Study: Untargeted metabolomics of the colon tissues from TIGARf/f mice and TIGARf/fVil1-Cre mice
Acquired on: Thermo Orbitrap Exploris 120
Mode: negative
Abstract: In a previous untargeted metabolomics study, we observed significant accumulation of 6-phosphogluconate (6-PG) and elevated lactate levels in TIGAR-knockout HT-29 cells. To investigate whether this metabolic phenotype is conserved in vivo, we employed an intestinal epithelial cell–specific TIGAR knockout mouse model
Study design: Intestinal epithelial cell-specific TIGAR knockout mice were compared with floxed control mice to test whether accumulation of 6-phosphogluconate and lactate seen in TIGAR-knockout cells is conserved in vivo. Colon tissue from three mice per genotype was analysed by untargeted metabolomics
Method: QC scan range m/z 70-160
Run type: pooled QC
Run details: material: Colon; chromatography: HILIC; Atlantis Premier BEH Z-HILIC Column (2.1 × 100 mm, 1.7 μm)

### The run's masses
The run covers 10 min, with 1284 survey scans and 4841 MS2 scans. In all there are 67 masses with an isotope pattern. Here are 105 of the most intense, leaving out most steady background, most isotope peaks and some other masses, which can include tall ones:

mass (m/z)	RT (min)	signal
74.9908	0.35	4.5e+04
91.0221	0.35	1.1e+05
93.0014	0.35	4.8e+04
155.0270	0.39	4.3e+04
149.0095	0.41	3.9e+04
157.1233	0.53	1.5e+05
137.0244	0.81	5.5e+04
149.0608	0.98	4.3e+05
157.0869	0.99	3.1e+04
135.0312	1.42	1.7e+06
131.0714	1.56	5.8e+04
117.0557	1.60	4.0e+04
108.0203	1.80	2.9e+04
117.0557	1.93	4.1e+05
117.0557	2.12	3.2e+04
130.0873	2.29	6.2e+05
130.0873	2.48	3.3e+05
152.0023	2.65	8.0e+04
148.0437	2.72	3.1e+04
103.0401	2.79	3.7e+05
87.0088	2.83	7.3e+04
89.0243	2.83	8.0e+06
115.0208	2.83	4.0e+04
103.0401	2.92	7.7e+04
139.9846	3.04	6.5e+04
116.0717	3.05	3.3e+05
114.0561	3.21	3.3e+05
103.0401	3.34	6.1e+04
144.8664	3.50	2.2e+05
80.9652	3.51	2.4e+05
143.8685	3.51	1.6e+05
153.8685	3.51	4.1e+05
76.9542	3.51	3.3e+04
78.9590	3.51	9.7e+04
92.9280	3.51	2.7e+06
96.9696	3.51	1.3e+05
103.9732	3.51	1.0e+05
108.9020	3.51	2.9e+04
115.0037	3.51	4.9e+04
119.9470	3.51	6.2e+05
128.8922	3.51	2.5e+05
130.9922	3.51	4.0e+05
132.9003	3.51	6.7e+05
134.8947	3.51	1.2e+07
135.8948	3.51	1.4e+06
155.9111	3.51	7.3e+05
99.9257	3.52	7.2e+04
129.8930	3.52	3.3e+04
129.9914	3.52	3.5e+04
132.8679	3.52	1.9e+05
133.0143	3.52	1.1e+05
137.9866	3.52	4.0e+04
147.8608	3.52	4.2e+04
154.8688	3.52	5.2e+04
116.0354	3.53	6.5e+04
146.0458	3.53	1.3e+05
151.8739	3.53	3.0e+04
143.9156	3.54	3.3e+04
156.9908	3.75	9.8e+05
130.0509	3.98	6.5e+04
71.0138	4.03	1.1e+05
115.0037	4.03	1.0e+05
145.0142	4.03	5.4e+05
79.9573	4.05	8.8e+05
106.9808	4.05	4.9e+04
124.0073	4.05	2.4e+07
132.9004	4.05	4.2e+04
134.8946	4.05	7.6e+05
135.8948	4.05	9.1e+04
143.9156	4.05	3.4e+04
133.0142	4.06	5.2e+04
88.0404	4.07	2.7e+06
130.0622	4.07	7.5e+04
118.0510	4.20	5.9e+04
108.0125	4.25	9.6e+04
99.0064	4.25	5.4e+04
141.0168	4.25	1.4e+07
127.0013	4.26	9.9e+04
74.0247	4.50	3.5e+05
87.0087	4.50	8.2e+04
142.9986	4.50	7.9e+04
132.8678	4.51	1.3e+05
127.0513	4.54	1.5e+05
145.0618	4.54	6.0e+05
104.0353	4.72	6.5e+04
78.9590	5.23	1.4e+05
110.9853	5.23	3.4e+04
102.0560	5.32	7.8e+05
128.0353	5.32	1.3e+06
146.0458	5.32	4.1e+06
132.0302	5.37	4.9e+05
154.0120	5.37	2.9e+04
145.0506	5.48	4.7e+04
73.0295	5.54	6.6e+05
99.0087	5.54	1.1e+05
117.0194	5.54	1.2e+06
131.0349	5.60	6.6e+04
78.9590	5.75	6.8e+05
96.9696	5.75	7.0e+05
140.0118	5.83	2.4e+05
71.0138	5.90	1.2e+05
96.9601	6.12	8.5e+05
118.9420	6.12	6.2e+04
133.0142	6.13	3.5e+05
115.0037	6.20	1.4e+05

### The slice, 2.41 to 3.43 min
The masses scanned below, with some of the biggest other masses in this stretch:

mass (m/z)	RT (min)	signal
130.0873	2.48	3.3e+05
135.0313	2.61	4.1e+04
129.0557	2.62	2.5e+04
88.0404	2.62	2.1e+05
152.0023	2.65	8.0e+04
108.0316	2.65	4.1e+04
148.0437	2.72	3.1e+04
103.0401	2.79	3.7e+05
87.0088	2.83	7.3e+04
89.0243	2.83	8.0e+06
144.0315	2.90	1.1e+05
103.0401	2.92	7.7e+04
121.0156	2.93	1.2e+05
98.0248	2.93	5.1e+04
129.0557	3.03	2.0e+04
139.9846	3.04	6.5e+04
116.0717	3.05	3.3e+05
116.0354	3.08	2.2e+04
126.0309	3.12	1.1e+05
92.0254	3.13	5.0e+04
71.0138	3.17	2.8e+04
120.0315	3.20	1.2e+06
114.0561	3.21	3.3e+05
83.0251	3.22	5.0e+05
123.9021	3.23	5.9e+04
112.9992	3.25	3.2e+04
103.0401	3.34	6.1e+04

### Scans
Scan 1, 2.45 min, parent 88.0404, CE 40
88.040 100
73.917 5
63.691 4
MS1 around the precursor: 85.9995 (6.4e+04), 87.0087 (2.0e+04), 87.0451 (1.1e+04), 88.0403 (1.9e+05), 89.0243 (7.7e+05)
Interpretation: Ion formula probably C3H6NO2-. Possibly formed in the source.

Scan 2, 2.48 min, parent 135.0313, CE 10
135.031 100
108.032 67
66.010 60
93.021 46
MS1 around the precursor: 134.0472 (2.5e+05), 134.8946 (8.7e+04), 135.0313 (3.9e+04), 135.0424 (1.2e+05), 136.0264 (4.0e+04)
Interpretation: Ion formula C5H3N4O-; adduct and structure open. The spectrum may be mixed.

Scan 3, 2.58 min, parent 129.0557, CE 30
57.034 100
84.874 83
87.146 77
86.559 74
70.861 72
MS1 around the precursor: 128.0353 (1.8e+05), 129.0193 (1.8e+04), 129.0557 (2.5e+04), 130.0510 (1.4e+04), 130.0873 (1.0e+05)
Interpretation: Ion formula C6H9O3-; adduct and structure open. A better scan would help confirm this. Some main peaks are unassigned, so the spectrum may be mixed. The spectrum may be mixed.

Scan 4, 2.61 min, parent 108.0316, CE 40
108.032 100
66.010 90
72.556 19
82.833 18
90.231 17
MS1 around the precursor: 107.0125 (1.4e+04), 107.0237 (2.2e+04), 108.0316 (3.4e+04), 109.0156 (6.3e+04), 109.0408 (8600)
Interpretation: Ion C3H2N5-, likely [M-H]- of C3H3N5; structure open. A better scan would help confirm this.

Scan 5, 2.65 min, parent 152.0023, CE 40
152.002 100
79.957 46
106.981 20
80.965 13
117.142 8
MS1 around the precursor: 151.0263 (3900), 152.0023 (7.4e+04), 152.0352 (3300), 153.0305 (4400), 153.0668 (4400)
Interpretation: Ion C3H6NO4S-, likely [M-H]- of C3H7NO4S; structure open.
Fragment ions: 152.002 = C3H6NO4S- (precursor) | 106.981 = C2H3O3S- | 80.965 = HO3S-
Possible structures for C3H7NO4S [M-H]- (probability): 2-formamidoethanesulfonic acid, O=CNCCS(=O)(=O)O (in silico), p=0.19 | not listed, p=0.81

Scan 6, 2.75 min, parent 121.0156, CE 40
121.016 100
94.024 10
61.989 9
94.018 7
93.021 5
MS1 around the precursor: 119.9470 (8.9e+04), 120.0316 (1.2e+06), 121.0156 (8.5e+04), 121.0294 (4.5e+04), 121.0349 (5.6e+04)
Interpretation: Ion formula probably C4HN4O-. A better scan would help confirm this. The spectrum may be mixed.

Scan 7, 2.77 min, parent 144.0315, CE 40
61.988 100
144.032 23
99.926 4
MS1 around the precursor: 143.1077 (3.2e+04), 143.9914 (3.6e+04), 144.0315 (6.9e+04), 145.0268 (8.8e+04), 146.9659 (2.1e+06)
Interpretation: Ion formula probably C6H2N5-. Some main peaks are unassigned, so the spectrum may be mixed. The spectrum may be mixed.

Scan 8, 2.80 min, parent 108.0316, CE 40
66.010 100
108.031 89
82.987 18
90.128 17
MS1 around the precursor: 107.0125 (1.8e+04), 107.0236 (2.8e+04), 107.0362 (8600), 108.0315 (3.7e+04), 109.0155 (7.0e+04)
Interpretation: Ion C3H2N5-, likely [M-H]- of C3H3N5; structure open.

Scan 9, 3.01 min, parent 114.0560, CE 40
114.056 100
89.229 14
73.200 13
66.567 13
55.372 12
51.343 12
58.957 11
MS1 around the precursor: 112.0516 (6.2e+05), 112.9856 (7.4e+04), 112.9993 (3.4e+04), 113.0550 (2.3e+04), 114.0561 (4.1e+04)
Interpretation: Ion formula C5H8NO2-; adduct and structure open. A better scan would help confirm this.

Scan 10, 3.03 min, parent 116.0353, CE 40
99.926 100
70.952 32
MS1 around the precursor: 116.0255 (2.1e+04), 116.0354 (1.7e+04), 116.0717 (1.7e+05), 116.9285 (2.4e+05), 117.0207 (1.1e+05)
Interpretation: Ion formula probably C4H6NO3-. A better scan would help confirm this. The spectrum may be mixed.

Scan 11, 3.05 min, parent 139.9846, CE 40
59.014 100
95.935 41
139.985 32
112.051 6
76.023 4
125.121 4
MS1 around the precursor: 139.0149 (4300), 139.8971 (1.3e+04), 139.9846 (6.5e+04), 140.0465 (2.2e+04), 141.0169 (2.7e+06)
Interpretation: Ion C2H6NO2S2-, likely [M-H]- of C2H7NO2S2; structure open.
Fragment ions: 139.985 = C2H6NO2S2- (precursor) | 59.014 = C2H3O2-
Possible structures for C2H7NO2S2 [M-H]- (probability): [hydroxysulfonothioyl(methyl)amino]methane, CN(C)S(=O)(O)=S, p=0.48 | Thiotaurine, NCCS(=O)(O)=S, p=0.09 | not listed, p=0.43

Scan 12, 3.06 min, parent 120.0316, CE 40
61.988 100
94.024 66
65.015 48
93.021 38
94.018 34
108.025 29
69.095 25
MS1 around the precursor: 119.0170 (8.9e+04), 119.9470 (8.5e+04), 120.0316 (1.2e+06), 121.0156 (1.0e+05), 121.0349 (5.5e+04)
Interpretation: Ion formula probably C4H2N5-. Some main peaks are unassigned, so the spectrum may be mixed.

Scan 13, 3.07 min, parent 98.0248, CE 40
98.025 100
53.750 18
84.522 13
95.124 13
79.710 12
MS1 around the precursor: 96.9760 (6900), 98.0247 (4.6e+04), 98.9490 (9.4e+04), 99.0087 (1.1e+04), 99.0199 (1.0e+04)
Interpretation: Ion formula probably C4H4NO2-. This ion alone may not settle the call.

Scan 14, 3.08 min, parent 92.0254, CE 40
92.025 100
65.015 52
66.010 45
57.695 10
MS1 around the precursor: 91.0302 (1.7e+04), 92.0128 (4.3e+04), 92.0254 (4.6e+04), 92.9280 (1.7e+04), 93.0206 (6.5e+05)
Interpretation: Ion C4H2N3-, likely [M-H]- of C4H3N3; structure open. The spectrum may be mixed.
Fragment ions: 92.025 = C4H2N3- (precursor) | 65.015 = C3HN2-

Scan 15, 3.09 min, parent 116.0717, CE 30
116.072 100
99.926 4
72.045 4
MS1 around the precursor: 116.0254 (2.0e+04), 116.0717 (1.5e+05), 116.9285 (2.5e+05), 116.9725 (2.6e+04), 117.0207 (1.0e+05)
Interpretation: Ion formula C5H10NO2-; adduct and structure open. A better scan would help confirm this.

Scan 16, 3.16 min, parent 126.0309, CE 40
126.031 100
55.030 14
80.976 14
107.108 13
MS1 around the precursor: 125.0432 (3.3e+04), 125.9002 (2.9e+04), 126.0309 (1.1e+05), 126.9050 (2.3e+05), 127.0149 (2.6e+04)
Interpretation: Ion C4H4N3O2-, likely [M-H]- of C4H5N3O2; structure open.

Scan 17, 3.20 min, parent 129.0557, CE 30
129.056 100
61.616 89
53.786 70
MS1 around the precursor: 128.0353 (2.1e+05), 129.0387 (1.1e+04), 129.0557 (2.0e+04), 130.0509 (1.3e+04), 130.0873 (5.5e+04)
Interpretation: Ion formula probably C6H9O3-. A better scan would help confirm this. The spectrum may be mixed.

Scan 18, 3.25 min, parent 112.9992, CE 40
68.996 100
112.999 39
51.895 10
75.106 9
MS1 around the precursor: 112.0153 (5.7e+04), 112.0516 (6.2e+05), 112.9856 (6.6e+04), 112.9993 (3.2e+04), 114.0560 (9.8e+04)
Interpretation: Ion C3HN2O3-, likely [M-H]- of C3H2N2O3; structure open. The spectrum may be mixed.

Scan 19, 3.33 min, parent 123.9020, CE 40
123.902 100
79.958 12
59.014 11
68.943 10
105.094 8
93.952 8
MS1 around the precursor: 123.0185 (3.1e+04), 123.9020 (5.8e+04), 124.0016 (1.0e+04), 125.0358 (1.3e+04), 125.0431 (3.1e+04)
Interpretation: Likely inorganic or metal-containing ion.

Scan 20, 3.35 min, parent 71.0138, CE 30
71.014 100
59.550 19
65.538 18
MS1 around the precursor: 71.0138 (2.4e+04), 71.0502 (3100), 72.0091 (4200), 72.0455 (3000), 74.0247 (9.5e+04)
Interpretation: Ion formula C3H3O2-; adduct and structure open. Possibly formed in the source.

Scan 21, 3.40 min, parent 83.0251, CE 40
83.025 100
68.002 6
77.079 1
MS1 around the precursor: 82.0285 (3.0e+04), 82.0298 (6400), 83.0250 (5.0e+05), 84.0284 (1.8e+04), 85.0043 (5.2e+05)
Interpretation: Ion C3H3N2O-, likely [M-H]- of C3H4N2O; structure open. A better scan would help confirm this.
Fragment ions: 83.025 = C3H3N2O- (precursor) | 68.002 = C2N2O-•
Possible structures for C3H4N2O [M-H]- (probability): 1,3-Dihydroimidazol-2-one, O=c1[nH]cc[nH]1, p=0.22 | not listed, p=0.78

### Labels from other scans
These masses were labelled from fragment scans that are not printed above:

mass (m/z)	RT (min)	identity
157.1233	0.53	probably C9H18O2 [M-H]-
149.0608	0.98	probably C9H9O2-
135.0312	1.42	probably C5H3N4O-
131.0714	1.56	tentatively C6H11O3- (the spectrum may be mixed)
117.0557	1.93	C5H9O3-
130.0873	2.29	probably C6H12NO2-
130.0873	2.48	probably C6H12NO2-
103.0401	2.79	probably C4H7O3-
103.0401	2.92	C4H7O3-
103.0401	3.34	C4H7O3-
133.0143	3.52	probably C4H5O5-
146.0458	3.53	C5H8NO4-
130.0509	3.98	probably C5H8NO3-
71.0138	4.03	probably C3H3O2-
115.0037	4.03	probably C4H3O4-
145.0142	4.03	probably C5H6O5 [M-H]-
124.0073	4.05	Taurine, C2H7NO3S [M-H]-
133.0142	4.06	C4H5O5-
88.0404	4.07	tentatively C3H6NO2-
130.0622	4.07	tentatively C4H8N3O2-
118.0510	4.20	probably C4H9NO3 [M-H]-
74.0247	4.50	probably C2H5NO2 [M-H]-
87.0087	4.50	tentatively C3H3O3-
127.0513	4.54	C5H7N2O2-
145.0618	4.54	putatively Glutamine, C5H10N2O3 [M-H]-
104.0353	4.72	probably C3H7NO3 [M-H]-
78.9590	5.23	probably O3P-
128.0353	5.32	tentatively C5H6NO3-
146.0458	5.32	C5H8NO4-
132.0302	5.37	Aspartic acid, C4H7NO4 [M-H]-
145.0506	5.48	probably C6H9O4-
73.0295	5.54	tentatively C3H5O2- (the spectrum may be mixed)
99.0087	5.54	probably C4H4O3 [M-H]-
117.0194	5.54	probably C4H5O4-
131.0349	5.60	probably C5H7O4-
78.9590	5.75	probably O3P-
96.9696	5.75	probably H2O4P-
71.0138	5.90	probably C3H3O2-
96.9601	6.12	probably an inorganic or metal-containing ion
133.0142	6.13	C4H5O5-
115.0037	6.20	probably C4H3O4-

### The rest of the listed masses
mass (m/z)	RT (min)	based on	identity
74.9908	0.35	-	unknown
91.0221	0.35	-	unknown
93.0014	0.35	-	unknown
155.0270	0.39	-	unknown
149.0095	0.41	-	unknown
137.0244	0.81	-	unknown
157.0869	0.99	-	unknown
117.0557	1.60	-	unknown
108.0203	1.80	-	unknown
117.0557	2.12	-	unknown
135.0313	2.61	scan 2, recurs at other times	C5H3N4O- (the spectrum may be mixed) (perhaps background, or a peak's tail)
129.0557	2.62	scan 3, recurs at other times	probably C6H9O3- (the spectrum may be mixed) (perhaps background, or a peak's tail)
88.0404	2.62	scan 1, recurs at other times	tentatively C3H6NO2- (perhaps background, or a peak's tail)
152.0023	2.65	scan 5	probably C3H7NO4S [M-H]-
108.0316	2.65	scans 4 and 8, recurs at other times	probably C3H3N5 [M-H]- (perhaps background, or a peak's tail)
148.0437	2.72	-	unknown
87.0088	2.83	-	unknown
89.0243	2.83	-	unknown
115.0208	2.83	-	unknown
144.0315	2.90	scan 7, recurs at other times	tentatively C6H2N5- (the spectrum may be mixed) (perhaps background, or a peak's tail)
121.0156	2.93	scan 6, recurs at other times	tentatively C4HN4O- (the spectrum may be mixed) (perhaps background, or a peak's tail)
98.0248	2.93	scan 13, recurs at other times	tentatively C4H4NO2- (perhaps background, or a peak's tail)
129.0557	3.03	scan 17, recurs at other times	tentatively C6H9O3- (the spectrum may be mixed) (perhaps background, or a peak's tail)
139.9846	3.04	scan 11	probably C2H7NO2S2 [M-H]-
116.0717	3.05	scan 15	probably C5H10NO2-
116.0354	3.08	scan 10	tentatively C4H6NO3- (the spectrum may be mixed)
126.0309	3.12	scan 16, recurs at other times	probably C4H5N3O2 [M-H]- (perhaps background, or a peak's tail)
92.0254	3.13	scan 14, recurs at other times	probably C4H3N3 [M-H]- (the spectrum may be mixed) (perhaps background, or a peak's tail)
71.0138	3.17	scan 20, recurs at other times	probably C3H3O2- (perhaps background, or a peak's tail)
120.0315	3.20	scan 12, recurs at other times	tentatively C4H2N5- (the spectrum may be mixed) (perhaps background, or a peak's tail)
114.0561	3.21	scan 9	probably C5H8NO2-
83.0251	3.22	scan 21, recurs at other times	probably C3H4N2O [M-H]- (perhaps background, or a peak's tail)
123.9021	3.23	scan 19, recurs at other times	probably an inorganic or metal-containing ion (perhaps background, or a peak's tail)
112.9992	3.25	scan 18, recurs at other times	probably C3H2N2O3 [M-H]- (the spectrum may be mixed) (perhaps background, or a peak's tail)
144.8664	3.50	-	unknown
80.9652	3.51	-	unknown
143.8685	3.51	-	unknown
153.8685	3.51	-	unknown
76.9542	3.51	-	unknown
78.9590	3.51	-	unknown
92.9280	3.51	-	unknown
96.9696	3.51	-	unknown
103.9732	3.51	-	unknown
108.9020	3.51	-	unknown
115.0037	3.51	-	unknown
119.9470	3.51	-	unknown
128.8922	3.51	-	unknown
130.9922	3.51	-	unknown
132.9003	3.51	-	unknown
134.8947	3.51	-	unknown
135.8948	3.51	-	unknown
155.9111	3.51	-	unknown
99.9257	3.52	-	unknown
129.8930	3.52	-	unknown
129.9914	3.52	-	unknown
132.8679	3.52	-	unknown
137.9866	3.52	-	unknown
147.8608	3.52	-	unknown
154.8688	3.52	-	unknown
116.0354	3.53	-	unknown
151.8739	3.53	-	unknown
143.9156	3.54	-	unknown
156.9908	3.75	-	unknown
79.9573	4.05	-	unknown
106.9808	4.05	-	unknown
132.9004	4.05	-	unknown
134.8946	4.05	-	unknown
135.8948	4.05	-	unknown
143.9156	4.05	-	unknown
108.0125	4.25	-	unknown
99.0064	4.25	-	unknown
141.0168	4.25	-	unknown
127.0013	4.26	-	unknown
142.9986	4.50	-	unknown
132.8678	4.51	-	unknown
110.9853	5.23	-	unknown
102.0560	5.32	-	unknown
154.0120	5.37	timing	probably [M+Na-2H]- of the molecule that gives 132.0302 (Aspartic acid)
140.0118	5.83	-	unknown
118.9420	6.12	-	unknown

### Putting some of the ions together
- At 5.37 min, 2 masses probably come from one molecule, Aspartic acid (C4H7NO4): 132.0302 [M-H]- and 154.0120 [M+Na-2H]-.